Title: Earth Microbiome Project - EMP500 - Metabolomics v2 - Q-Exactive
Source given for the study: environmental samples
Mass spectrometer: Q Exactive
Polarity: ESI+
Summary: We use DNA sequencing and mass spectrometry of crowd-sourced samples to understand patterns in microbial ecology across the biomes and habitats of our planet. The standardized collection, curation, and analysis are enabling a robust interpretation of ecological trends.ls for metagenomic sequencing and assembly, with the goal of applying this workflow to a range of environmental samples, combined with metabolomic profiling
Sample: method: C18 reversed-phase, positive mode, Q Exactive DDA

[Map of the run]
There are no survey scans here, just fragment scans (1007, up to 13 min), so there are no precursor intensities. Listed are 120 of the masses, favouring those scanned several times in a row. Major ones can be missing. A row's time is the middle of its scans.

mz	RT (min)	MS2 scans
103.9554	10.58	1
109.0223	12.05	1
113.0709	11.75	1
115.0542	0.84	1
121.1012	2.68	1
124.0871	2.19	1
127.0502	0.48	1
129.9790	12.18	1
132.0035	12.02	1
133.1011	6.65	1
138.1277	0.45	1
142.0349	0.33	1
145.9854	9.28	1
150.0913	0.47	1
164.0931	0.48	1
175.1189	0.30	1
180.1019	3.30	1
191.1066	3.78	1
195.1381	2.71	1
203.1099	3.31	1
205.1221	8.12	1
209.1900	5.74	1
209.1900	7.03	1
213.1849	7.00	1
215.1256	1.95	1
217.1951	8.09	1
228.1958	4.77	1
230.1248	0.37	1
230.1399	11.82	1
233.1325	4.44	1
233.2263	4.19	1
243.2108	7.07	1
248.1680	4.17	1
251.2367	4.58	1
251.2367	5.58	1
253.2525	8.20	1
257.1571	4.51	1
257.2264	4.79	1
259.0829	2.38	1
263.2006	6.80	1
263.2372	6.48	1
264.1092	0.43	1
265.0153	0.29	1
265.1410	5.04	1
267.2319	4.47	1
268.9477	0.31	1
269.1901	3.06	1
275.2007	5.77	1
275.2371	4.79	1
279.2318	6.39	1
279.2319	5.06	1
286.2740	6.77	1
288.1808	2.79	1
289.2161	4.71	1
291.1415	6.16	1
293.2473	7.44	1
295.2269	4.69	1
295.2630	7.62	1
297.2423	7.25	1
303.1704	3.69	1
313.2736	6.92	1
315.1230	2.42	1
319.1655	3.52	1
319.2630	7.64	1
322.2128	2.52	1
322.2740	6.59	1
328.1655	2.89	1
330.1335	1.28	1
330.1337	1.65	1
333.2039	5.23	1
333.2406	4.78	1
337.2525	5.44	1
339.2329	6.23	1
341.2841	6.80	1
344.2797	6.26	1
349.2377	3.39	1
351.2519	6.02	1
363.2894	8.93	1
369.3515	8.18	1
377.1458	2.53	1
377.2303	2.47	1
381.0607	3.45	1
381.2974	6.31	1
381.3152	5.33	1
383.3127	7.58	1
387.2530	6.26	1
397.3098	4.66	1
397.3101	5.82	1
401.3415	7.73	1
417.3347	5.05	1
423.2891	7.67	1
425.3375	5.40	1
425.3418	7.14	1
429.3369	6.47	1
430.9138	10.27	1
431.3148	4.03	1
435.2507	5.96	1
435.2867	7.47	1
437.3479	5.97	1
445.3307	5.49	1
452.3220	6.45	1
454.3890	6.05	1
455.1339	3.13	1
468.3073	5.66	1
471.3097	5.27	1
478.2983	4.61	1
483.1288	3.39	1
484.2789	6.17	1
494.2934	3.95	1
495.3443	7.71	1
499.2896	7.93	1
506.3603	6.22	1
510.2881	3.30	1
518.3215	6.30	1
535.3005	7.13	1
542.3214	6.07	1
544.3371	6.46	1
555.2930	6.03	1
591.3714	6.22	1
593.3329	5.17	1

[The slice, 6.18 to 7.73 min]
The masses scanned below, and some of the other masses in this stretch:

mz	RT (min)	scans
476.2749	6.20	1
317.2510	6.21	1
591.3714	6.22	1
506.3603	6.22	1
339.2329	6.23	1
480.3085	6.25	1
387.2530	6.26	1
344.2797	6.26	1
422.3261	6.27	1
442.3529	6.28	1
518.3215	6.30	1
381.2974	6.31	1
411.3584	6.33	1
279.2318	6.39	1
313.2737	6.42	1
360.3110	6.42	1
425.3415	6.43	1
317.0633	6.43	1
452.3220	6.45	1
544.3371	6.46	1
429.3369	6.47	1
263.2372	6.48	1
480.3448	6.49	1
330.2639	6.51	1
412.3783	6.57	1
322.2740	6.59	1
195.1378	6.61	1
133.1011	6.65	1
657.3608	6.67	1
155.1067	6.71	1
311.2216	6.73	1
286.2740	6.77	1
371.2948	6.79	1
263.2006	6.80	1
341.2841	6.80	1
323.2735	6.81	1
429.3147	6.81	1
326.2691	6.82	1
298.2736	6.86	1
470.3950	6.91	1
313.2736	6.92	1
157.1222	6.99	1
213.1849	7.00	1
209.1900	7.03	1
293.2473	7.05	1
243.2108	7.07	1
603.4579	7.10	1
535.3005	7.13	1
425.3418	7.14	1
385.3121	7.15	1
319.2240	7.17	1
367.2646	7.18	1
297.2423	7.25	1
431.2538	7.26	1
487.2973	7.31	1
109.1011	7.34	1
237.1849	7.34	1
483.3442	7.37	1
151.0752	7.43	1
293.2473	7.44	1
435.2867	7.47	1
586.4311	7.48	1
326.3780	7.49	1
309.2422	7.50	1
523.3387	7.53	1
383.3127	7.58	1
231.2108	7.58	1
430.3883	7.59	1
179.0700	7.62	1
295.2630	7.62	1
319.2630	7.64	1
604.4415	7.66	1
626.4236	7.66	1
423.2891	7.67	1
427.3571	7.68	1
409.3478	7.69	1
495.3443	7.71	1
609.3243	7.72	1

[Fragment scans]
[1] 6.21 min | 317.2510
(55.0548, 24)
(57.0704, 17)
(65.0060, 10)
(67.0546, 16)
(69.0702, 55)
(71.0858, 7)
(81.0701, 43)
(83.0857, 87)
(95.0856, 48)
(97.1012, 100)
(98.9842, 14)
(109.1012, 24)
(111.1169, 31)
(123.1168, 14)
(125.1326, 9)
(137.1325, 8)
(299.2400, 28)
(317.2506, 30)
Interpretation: Best ion formula, uncertain: C18H37O2S+. (p = 0.69).
Ranked candidates for C18H36O2S [M+H]+:
17-methylsulfinylheptadecan-2-one, CC(=O)CCCCCCCCCCCCCCCS(C)=O (0.15)
not listed (0.85)
Peaks:
317.2506 C18H37O2S+ (precursor)
299.2400 C18H35OS+ (loss of H2O)
137.1325 C10H17+
125.1326 C9H17+
123.1168 C9H15+
111.1169 C8H15+
109.1012 C8H13+
97.1012 C7H13+
95.0856 C7H11+
83.0857 C6H11+
81.0701 C6H9+
71.0858 C5H11+
69.0702 C5H9+
67.0546 C5H7+
65.0060 CH5OS+
57.0704 C4H9+
55.0548 C4H7+

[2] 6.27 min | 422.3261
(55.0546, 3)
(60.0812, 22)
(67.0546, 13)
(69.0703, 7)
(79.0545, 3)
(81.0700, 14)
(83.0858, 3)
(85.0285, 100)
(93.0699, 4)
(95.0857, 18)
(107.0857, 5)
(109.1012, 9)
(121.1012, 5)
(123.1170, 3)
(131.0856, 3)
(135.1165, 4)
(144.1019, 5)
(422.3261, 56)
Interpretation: Ion formula C25H44NO4+; adduct and structure open. (p = 1.00).
Peaks:
422.3261 C25H44NO4+ (precursor)
144.1019 C7H14NO2+
135.1165 C10H15+
109.1012 C8H13+
107.0857 C8H11+
95.0857 C7H11+
93.0699 C7H9+
85.0285 C4H5O2+
81.0700 C6H9+
69.0703 C5H9+
67.0546 C5H7+
60.0812 C3H10N+

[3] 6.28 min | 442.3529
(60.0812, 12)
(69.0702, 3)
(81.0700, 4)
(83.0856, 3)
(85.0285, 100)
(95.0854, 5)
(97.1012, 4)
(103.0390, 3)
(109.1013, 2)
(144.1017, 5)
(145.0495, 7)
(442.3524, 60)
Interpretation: CAR 18:1;O, C25H47NO5, [M+H]+; acylcarnitine by its class-specific fragments. Only the carbons, unsaturation and extra oxygens of the chain are known.
Peaks:
442.3524 C25H48NO5+ (precursor)
145.0495 C6H9O4+
144.1017 C7H14NO2+
95.0854 C7H11+
85.0285 C4H5O2+
60.0812 C3H10N+

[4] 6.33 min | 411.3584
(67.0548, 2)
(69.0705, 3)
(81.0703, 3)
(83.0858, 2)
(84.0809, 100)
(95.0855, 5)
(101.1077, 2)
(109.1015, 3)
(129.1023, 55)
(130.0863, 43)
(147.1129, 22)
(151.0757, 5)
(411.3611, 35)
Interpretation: Likely formula C24H46N2O3 ([M+H]+, ion C24H47N2O3+). (p = 1.00). Likely class: Carboxylic acids and derivatives.
Peaks:
411.3611 C24H47N2O3+ (precursor)
151.0757 C9H11O2+
147.1129 C6H15N2O2+
130.0863 C6H12NO2+
129.1023 C6H13N2O+
95.0855 C7H11+
84.0809 C5H10N+

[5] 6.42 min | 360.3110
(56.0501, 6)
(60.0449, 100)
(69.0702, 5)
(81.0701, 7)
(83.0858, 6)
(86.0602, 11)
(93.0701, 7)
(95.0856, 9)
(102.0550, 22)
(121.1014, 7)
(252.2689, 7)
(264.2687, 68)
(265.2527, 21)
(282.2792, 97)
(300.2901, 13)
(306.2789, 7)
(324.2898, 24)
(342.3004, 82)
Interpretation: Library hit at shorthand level: Cer 20:0;O3 | C20H41NO4 | [M+H]+.
Peaks:
342.3004 C20H40NO3+ (loss of H2O)
324.2898 C20H38NO2+ (loss of 2 H2O)
306.2789 C20H36NO+ (loss of 3 H2O)
300.2901 C18H38NO2+ (loss of C2H4O2)
282.2792 C18H36NO+ (loss of C2H6O3)
265.2527 C18H33O+
264.2687 C18H34N+
252.2689 C17H34N+
102.0550 C4H8NO2+
95.0856 C7H11+
93.0701 C7H9+
86.0602 C4H8NO+
83.0858 C6H11+
81.0701 C6H9+
69.0702 C5H9+
60.0449 C2H6NO+
56.0501 C3H6N+

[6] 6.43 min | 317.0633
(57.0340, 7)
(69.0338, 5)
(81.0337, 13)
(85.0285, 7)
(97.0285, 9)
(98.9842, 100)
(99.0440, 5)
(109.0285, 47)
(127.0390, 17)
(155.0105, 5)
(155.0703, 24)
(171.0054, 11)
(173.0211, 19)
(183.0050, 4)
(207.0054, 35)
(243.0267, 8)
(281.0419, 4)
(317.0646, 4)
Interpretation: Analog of Glucose 6-phosphate (O=P(O)(O)OCC1OC(O)C(O)C(O)C1O); mass difference +56.0262, +C3H4O. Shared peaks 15, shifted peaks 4. That gives C9H17O10P ([M+H]+). The scaffold is a hypothesis.
Peaks:
317.0646 C9H18O10P+ (precursor)
281.0419 C9H14O8P+ (loss of 2 H2O)
243.0267 C6H12O8P+ (loss of C3H6O2)
207.0054 C6H8O6P+
171.0054 C3H8O6P+
155.0703 C8H11O3+
155.0105 C3H8O5P+
127.0390 C6H7O3+
109.0285 C6H5O2+
99.0440 C5H7O2+
98.9842 H4O4P+
97.0285 C5H5O2+
85.0285 C4H5O2+
81.0337 C5H5O+
69.0338 C4H5O+
57.0340 C3H5O+

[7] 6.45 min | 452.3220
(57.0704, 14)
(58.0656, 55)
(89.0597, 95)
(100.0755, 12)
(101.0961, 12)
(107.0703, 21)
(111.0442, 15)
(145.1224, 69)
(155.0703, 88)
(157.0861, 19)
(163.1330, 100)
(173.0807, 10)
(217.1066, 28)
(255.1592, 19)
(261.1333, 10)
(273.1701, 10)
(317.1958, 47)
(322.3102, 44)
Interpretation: Ion formula C22H46NO8+; adduct and structure open. (p = 0.99).
Peaks:
322.3102 C21H40NO+
217.1066 C10H17O5+
173.0807 C8H13O4+
163.1330 C8H19O3+
157.0861 C8H13O3+
155.0703 C8H11O3+
145.1224 C8H17O2+
111.0442 C6H7O2+
107.0703 C4H11O3+
101.0961 C6H13O+
89.0597 C4H9O2+
57.0704 C4H9+

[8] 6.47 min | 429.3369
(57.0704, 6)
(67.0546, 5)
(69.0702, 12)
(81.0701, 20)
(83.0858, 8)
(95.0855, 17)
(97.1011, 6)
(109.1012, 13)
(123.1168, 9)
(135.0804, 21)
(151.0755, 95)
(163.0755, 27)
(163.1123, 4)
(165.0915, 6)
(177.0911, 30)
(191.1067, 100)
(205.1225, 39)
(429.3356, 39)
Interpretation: Ion formula C28H45O3+; adduct and structure open. (p = 0.99). Likely class: Prenol lipids.
Peaks:
429.3356 C28H45O3+ (precursor)
205.1225 C13H17O2+
191.1067 C12H15O2+
177.0911 C11H13O2+
165.0915 C10H13O2+
163.1123 C11H15O+
163.0755 C10H11O2+
151.0755 C9H11O2+
135.0804 C9H11O+
123.1168 C9H15+
109.1012 C8H13+
97.1011 C7H13+
95.0855 C7H11+
83.0858 C6H11+
81.0701 C6H9+
69.0702 C5H9+
67.0546 C5H7+
57.0704 C4H9+

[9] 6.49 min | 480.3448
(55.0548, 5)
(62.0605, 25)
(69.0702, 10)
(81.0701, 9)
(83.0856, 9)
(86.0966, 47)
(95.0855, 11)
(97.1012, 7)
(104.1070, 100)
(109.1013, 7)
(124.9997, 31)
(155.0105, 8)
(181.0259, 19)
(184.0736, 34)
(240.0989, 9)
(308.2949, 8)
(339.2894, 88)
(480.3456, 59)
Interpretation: Likely formula C24H50NO6P ([M+H]+, ion C24H51NO6P+). (p = 0.96). Likely class: Glycerophospholipids.
Peaks:
480.3456 C24H51NO6P+ (precursor)
339.2894 C21H39O3+
308.2949 C20H38NO+
240.0989 C8H19NO5P+
184.0736 C5H15NO4P+
181.0259 C5H10O5P+
155.0105 C3H8O5P+
124.9997 C2H6O4P+
109.1013 C8H13+
104.1070 C5H14NO+
97.1012 C7H13+
95.0855 C7H11+
86.0966 C5H12N+
83.0856 C6H11+
81.0701 C6H9+
69.0702 C5H9+
62.0605 C2H8NO+
55.0548 C4H7+

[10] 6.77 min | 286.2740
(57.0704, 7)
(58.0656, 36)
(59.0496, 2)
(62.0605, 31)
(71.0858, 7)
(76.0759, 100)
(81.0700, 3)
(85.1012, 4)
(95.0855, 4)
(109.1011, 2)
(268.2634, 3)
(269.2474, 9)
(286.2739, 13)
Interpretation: [M+H]+ of C17H35NO2; a weak lead is Pentadecanoyl Ethanolamide, CCCCCCCCCCCCCCC(=O)NCCO or something close to it. (p = 0.64). Likely class: Organonitrogen compounds.
Ranked candidates for C17H35NO2 [M+H]+:
Pentadecanoyl Ethanolamide, CCCCCCCCCCCCCCC(=O)NCCO (0.18)
N-(2-hydroxypropyl)tetradecanamide, CCCCCCCCCCCCCC(=O)NCC(C)O (0.05)
not listed (0.77)
Peaks:
286.2739 C17H36NO2+ (precursor)
269.2474 C17H33O2+ (loss of NH3)
95.0855 C7H11+
76.0759 C3H10NO+
71.0858 C5H11+
62.0605 C2H8NO+
58.0656 C3H8N+
57.0704 C4H9+

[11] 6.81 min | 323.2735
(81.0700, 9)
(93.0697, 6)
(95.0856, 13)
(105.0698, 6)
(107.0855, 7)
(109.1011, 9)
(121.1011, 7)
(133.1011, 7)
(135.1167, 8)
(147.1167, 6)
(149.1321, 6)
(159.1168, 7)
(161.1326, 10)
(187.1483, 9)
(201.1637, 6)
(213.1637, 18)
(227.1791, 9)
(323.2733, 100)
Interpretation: Ion formula C24H35+; adduct and structure open. (p = 0.94).
Peaks:
323.2733 C24H35+ (precursor)
227.1791 C17H23+ (loss of C7H12)
213.1637 C16H21+
201.1637 C15H21+
187.1483 C14H19+
161.1326 C12H17+
159.1168 C12H15+
149.1321 C11H17+
147.1167 C11H15+
135.1167 C10H15+
133.1011 C10H13+
109.1011 C8H13+
107.0855 C8H11+
105.0698 C8H9+
95.0856 C7H11+
93.0697 C7H9+
81.0700 C6H9+

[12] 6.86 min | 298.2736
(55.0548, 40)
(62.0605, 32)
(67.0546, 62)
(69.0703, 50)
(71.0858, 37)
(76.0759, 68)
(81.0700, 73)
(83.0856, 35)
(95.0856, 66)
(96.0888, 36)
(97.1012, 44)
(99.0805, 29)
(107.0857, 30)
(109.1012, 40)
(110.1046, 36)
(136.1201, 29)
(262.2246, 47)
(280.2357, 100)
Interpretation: Best ion formula, uncertain: C18H36NO2+. (p = 0.66).
Peaks:
109.1012 C8H13+
107.0857 C8H11+
99.0805 C6H11O+
97.1012 C7H13+
95.0856 C7H11+
83.0856 C6H11+
81.0700 C6H9+
76.0759 C3H10NO+
71.0858 C5H11+
69.0703 C5H9+
67.0546 C5H7+
62.0605 C2H8NO+
55.0548 C4H7+

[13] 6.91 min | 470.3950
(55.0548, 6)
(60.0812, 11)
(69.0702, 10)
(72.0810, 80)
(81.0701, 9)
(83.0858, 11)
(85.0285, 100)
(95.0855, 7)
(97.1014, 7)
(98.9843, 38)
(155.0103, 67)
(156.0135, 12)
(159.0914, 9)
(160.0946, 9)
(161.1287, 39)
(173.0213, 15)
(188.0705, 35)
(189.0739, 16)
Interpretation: Low-mass fragments fit 161.1287 C7H17N2O2+, 159.0914 C10H11N2+, 97.1014 C7H13+, 95.0855 C7H11+, 85.0285 C4H5O2+, 83.0858 C6H11+, 81.0701 C6H9+, 72.0810 C4H10N+, 69.0702 C5H9+, 60.0812 C3H10N+. Commonly read as 85.0285 (the acylcarnitine marker), though other structures fit. No formula scored well. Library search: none.

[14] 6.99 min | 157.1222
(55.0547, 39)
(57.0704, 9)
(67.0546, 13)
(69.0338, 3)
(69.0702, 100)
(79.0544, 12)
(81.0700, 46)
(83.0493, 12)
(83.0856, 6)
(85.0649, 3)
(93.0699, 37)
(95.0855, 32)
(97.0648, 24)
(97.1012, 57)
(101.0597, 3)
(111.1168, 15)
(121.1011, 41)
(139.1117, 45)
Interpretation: [M+H]+ of C9H16O2; a weak lead is Delta-nonalactone, CCCCC1CCCC(=O)O1 or something close to it. (p = 0.50). Likely class: Lactones.
Ranked candidates for C9H16O2 [M+H]+:
Delta-nonalactone, CCCCC1CCCC(=O)O1 (0.14)
-Nonanolactone, CCCCCC1CCC(=O)O1 (0.14)
3-Methyl-4-octanolide, CCCCC1OC(=O)CC1C (0.05)
4-Hydroxynonenal, CCCCCC(O)C=CC=O (0.03)
not listed (0.64)
Peaks:
139.1117 C9H15O+ (loss of H2O)
111.1168 C8H15+ (loss of CH2O2)
97.1012 C7H13+ (loss of C2H4O2)
97.0648 C6H9O+ (loss of C3H8O)
95.0855 C7H11+ (loss of C2H6O2)
93.0699 C7H9+
83.0856 C6H11+ (loss of C3H6O2)
83.0493 C5H7O+ (loss of C4H10O)
81.0700 C6H9+ (loss of C3H8O2)
79.0544 C6H7+
69.0702 C5H9+ (loss of C4H8O2)
67.0546 C5H7+ (loss of C4H10O2)
57.0704 C4H9+
55.0547 C4H7+

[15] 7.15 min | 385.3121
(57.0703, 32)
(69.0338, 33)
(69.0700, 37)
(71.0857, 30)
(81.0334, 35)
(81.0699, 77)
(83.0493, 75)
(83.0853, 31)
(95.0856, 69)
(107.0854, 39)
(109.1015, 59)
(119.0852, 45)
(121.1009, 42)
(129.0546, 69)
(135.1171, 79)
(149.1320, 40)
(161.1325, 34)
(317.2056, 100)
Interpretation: Low-mass fragments fit 161.1325 C12H17+, 149.1320 C11H17+, 135.1171 C10H15+, 129.0546 C6H9O3+, 119.0852 C9H11+, 109.1015 C8H13+, 107.0854 C8H11+, 95.0856 C7H11+, 83.0853 C6H11+, 83.0493 C5H7O+, 81.0699 C6H9+, 81.0334 C5H5O+, 71.0857 C5H11+, 69.0700 C5H9+, 69.0338 C4H5O+, 57.0703 C4H9+. No formula scored well. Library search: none.

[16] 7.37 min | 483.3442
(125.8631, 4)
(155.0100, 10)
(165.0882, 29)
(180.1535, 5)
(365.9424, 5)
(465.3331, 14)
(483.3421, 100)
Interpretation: Best ion formula, uncertain: C29H48NaO4+. (p = 0.72).
Ranked candidates for C29H48O4 [M+Na]+:
13'-carboxy-alpha-tocopherol, Cc1c(C)c2c(c(C)c1O)CCC(C)(CCCC(C)CCCC(C)CCCC(C)C(=O)O)O2 (0.14)
not listed (0.86)
Peaks:
483.3421 C29H48NaO4+ (precursor)
465.3331 C29H46NaO3+ (loss of H2O)
165.0882 C8H14NaO2+

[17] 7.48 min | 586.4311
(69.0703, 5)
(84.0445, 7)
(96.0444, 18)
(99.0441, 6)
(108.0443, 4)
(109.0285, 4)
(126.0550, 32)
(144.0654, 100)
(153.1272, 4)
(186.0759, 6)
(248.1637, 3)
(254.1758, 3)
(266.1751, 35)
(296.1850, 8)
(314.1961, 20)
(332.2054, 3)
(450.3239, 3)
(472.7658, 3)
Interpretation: Best ion formula, uncertain: C32H60NO8+. (p = 0.80).
Peaks:
314.1961 C16H28NO5+
296.1850 C16H26NO4+
266.1751 C15H24NO3+
186.0759 C8H12NO4+
153.1272 C10H17O+
144.0654 C6H10NO3+
126.0550 C6H8NO2+
108.0443 C6H6NO+
99.0441 C5H7O2+
96.0444 C5H6NO+
84.0445 C4H6NO+
69.0703 C5H9+

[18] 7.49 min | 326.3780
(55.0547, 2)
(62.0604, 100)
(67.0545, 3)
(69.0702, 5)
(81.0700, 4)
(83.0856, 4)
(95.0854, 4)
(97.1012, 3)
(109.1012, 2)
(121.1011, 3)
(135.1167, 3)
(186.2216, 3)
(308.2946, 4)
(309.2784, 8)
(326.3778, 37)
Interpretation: Ion formula C22H48N+; adduct and structure open. This scan alone may not settle the call. Some main peaks are unassigned, so the spectrum may be mixed.

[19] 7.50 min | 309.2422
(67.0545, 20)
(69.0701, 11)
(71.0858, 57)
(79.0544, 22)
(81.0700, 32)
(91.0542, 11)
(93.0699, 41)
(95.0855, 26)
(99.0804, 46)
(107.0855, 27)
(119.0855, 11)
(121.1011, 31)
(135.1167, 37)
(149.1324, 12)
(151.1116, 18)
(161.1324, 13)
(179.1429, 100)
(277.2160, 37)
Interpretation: Tentatively the lipid FA 18:3;O methyl ester (C19H32O3, [M+H]+). (p = 0.65).
Peaks:
277.2160 C18H29O2+ (loss of CH4O)
179.1429 C12H19O+
161.1324 C12H17+
151.1116 C10H15O+
149.1324 C11H17+
135.1167 C10H15+
119.0855 C9H11+
107.0855 C8H11+
99.0804 C6H11O+
95.0855 C7H11+
93.0699 C7H9+
91.0542 C7H7+
81.0700 C6H9+
79.0544 C6H7+
71.0858 C5H11+
69.0701 C5H9+
67.0545 C5H7+

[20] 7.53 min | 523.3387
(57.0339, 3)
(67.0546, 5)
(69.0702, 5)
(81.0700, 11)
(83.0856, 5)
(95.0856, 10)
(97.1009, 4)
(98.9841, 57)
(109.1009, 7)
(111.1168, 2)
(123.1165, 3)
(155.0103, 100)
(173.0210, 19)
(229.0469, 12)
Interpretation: Best ion formula, uncertain: C26H52O8P+. (p = 0.74). Likely class: Glycerophospholipids.
Peaks:
229.0469 C6H14O7P+
173.0210 C3H10O6P+
155.0103 C3H8O5P+
109.1009 C8H13+
98.9841 H4O4P+
97.1009 C7H13+
95.0856 C7H11+
83.0856 C6H11+
81.0700 C6H9+
69.0702 C5H9+
67.0546 C5H7+

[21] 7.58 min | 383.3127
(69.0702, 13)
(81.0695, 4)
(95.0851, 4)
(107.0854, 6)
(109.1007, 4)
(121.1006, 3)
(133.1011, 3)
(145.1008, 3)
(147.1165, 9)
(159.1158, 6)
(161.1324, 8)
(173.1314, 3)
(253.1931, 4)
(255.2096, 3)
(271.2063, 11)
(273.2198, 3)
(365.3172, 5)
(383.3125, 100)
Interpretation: Low-mass fragments fit 161.1324 C12H17+, 147.1165 C11H15+, 145.1008 C11H13+, 133.1011 C10H13+, 109.1007 C8H13+, 107.0854 C8H11+, 95.0851 C7H11+, 81.0695 C6H9+, 69.0702 C5H9+. No formula scored well. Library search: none.

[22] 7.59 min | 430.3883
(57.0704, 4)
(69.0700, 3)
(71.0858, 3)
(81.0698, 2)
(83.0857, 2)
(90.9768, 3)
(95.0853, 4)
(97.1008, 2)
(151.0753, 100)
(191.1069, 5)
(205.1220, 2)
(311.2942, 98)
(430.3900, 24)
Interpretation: Best ion formula, uncertain: C25H52NO4+. This scan alone may not settle the call. (p = 0.80).
Ranked candidates for C25H52NO4 [M]+:
bis(2-hydroxyethyl)-methyl-(2-octadecanoyloxyethyl)azanium, CCCCCCCCCCCCCCCCCC(=O)OCC[N+](C)(CCO)CCO (0.26)
not listed (0.74)
Peaks:
430.3900 C25H52NO4+ (precursor)
311.2942 C20H39O2+
151.0753 C9H11O2+

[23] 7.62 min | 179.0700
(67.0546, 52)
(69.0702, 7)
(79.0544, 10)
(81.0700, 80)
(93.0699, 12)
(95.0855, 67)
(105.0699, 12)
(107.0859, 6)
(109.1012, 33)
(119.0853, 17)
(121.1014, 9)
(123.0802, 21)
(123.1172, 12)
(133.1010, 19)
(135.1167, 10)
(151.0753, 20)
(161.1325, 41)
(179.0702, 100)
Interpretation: Likely formula C10H10O3 ([M+H]+, ion C10H11O3+). (p = 0.77).
Ranked candidates for C10H10O3 [M+H]+:
4,7-dimethyl-5,6-dihydro-2-benzofuran-1,3-dione, CC1=C2C(=O)OC(=O)C2=C(C)CC1 (0.15)
not listed (0.85)
Peaks:
179.0702 C10H11O3+ (precursor)
151.0753 C9H11O2+ (loss of CO)
123.0802 C8H11O+ (loss of C2O2)
107.0859 C8H11+ (loss of C2O3)
105.0699 C8H9+ (loss of C2H2O3)
95.0855 C7H11+ (loss of C3O3)
93.0699 C7H9+ (loss of C3H2O3)
81.0700 C6H9+ (loss of C4H2O3)
79.0544 C6H7+
67.0546 C5H7+

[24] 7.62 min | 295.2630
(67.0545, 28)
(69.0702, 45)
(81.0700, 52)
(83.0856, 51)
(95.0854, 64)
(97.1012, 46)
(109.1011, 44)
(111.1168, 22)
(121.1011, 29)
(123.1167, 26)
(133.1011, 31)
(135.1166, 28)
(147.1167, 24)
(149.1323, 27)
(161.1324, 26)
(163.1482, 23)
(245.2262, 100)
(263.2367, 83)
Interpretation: Tentatively the lipid FA 18:1;O methyl ester (C19H36O3, [M+H-H2O]+). (p = 0.66).
Peaks:
263.2367 C18H31O+ (loss of CH4O)
245.2262 C18H29+
163.1482 C12H19+
161.1324 C12H17+
149.1323 C11H17+
147.1167 C11H15+
135.1166 C10H15+
133.1011 C10H13+
123.1167 C9H15+
111.1168 C8H15+
109.1011 C8H13+
97.1012 C7H13+
95.0854 C7H11+
83.0856 C6H11+
81.0700 C6H9+
69.0702 C5H9+
67.0545 C5H7+

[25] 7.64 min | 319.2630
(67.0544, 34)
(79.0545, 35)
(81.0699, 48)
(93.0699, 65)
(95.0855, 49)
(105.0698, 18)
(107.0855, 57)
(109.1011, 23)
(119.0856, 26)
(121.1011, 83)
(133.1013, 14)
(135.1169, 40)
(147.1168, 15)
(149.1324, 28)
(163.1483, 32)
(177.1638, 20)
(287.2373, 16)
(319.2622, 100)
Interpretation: Tentatively the lipid FA 20:3;O methyl ester (C21H36O3, [M+H-H2O]+). (p = 0.72).
Peaks:
319.2622 C21H35O2+ (precursor)
287.2373 C20H31O+ (loss of CH4O)
177.1638 C13H21+
163.1483 C12H19+
149.1324 C11H17+
147.1168 C11H15+
135.1169 C10H15+
133.1013 C10H13+
119.0856 C9H11+
109.1011 C8H13+
107.0855 C8H11+
105.0698 C8H9+
95.0855 C7H11+
93.0699 C7H9+
81.0699 C6H9+
79.0545 C6H7+
67.0544 C5H7+

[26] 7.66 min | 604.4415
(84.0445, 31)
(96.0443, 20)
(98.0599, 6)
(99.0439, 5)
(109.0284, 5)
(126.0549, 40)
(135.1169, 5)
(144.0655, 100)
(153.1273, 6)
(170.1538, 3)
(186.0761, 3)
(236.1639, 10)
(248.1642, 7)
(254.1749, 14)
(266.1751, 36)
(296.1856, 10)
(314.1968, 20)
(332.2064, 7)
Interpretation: Best ion formula, uncertain: C32H62NO9+. (p = 0.71).
Peaks:
332.2064 C16H30NO6+
314.1968 C16H28NO5+
296.1856 C16H26NO4+
266.1751 C15H24NO3+
254.1749 C14H24NO3+
248.1642 C15H22NO2+
236.1639 C14H22NO2+
153.1273 C10H17O+
144.0655 C6H10NO3+
135.1169 C10H15+
126.0549 C6H8NO2+
109.0284 C6H5O2+
99.0439 C5H7O2+
98.0599 C5H8NO+
96.0443 C5H6NO+
84.0445 C4H6NO+

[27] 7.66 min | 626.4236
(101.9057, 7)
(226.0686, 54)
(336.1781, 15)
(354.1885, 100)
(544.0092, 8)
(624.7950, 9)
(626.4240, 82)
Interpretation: Best ion formula, uncertain: C32H61NNaO9+. Another ion of the same compound would help confirm this. (p = 0.70).
Peaks:
626.4240 C32H61NNaO9+ (precursor)
354.1885 C16H29NNaO6+
336.1781 C16H27NNaO5+
226.0686 C8H13NNaO5+

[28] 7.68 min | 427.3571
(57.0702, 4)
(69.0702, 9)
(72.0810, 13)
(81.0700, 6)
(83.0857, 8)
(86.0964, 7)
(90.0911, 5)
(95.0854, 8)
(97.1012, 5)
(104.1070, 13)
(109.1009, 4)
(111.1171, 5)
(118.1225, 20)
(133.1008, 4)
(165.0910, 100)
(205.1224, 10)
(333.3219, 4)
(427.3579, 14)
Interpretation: Best ion formula, uncertain: C29H47O2+. (p = 0.56). Likely class: Prenol lipids.
Ranked candidates for C29H46O2 [M+H]+:
CC(C)=CCCC(C)=CCCC(C)CCCC1(C)CCc2c(C)c(O)c(C)c(C)c2O1 (0.29)
C=CC(C(C)CCC=C(C)CCCC(C)C)C1(C)CCc2c(C)c(O)c(C)c(C)c2O1 (0.05)
Cc1c(C)c2c(c(C)c1O)CCC(C)(CCCC(C)CC=CC(C)C=CCC(C)C)O2 (0.04)
not listed (0.62)
Peaks:
427.3579 C29H47O2+ (precursor)
205.1224 C13H17O2+
165.0910 C10H13O2+
111.1171 C8H15+
109.1009 C8H13+
97.1012 C7H13+
95.0854 C7H11+
83.0857 C6H11+
81.0700 C6H9+
69.0702 C5H9+

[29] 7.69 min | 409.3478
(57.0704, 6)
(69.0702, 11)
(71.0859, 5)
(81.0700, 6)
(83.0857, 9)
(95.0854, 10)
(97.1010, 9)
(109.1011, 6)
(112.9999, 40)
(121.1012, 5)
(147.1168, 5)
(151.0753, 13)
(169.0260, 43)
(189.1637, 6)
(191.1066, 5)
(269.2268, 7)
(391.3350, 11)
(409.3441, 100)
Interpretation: Best ion formula, uncertain: C29H45O+. This scan alone may not settle the call. (p = 0.86).
Ranked candidates for C29H46O2 [M+H-H2O]+:
CC(C)=CCCC(C)C1CCC2C3=C(CCC21C)C1(C)CCC(O)C(C)(C=O)C1CC3 (0.04)
CC(C)=CCCCC1CC(O)C2(C)C3=CCC4C(C)(CCC(O)C4(C)C)C3=CCC12C (0.03)
CC(C)=CCCC(C)C1CCC2(C)C3=C(CCC12C)C1(C)CCC(O)C(C=O)C1CC3 (0.03)
CC(C)=CCCC(C)C1CCC2C3CC=C4C(C)(C)C(O)CCC4(C)C3CC(=O)C12C (0.03)
not listed (0.87)
Peaks:
409.3441 C29H45O+ (precursor)
391.3350 C29H43+ (loss of H2O)
269.2268 C20H29+
189.1637 C14H21+
147.1168 C11H15+
109.1011 C8H13+
97.1010 C7H13+
95.0854 C7H11+
83.0857 C6H11+
81.0700 C6H9+
71.0859 C5H11+
69.0702 C5H9+
57.0704 C4H9+

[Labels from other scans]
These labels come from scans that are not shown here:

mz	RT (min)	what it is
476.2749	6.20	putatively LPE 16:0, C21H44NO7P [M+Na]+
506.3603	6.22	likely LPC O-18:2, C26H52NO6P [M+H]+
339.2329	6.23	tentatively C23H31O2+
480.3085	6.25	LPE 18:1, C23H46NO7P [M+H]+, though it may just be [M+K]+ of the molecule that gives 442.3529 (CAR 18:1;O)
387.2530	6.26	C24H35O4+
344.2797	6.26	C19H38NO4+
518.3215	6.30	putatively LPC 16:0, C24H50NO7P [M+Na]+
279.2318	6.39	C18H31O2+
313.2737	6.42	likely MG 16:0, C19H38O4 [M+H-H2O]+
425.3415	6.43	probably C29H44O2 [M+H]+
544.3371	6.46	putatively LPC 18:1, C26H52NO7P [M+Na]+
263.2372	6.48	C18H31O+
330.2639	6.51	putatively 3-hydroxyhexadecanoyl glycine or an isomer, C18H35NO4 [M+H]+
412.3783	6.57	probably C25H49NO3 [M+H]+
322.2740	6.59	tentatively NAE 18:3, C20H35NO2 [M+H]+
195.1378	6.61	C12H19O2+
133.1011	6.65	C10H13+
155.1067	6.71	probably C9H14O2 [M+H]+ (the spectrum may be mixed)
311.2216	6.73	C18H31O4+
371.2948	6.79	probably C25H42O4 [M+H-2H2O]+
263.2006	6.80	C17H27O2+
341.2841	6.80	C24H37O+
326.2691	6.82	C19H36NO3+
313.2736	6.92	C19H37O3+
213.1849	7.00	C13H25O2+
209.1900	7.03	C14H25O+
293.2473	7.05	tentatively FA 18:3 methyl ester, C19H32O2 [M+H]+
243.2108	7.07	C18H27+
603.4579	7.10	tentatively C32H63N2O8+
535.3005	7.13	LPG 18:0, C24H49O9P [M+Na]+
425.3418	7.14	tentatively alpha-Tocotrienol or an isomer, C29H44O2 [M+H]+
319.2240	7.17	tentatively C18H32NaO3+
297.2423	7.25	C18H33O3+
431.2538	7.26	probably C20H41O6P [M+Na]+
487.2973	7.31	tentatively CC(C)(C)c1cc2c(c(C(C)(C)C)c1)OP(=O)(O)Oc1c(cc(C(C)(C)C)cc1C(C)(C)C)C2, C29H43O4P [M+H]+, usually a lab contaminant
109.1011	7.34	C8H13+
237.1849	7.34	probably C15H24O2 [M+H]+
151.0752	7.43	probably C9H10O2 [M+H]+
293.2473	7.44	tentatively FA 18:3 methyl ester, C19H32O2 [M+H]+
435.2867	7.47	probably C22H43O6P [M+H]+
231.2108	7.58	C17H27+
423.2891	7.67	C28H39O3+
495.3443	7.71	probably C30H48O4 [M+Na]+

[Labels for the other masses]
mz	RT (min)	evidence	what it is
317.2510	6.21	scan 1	tentatively C18H37O2S+
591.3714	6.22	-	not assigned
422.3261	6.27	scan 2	C25H44NO4+
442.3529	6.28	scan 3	CAR 18:1;O, C25H47NO5 [M+H]+
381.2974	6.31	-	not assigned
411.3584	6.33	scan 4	probably C24H46N2O3 [M+H]+
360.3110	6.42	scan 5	putatively Cer 20:0;O3, C20H41NO4 [M+H]+
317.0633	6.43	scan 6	probably C9H17O10P [M+H]+
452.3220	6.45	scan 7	C22H46NO8+
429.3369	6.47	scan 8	C28H45O3+
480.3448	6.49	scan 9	probably C24H50NO6P [M+H]+
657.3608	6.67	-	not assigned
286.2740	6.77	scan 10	tentatively Pentadecanoyl Ethanolamide or an isomer, C17H35NO2 [M+H]+
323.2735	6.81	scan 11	C24H35+
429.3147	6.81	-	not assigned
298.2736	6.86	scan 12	tentatively C18H36NO2+
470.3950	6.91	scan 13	not assigned
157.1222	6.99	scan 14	tentatively Delta-nonalactone or an isomer, C9H16O2 [M+H]+
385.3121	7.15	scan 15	not assigned
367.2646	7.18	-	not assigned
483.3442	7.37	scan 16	tentatively C29H48NaO4+
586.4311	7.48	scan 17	tentatively C32H60NO8+
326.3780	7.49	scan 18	probably C22H48N+ (the spectrum may be mixed)
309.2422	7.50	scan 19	tentatively FA 18:3;O methyl ester, C19H32O3 [M+H]+
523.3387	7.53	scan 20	tentatively C26H52O8P+
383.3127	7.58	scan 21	not assigned
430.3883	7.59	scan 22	tentatively C25H52NO4+
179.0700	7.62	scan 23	probably C10H10O3 [M+H]+
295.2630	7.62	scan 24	tentatively FA 18:1;O methyl ester, C19H36O3 [M+H-H2O]+
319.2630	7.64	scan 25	tentatively FA 20:3;O methyl ester, C21H36O3 [M+H-H2O]+
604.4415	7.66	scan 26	tentatively C32H62NO9+
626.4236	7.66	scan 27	tentatively C32H61NNaO9+
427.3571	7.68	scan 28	tentatively C29H47O2+
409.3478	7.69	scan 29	tentatively C29H45O+
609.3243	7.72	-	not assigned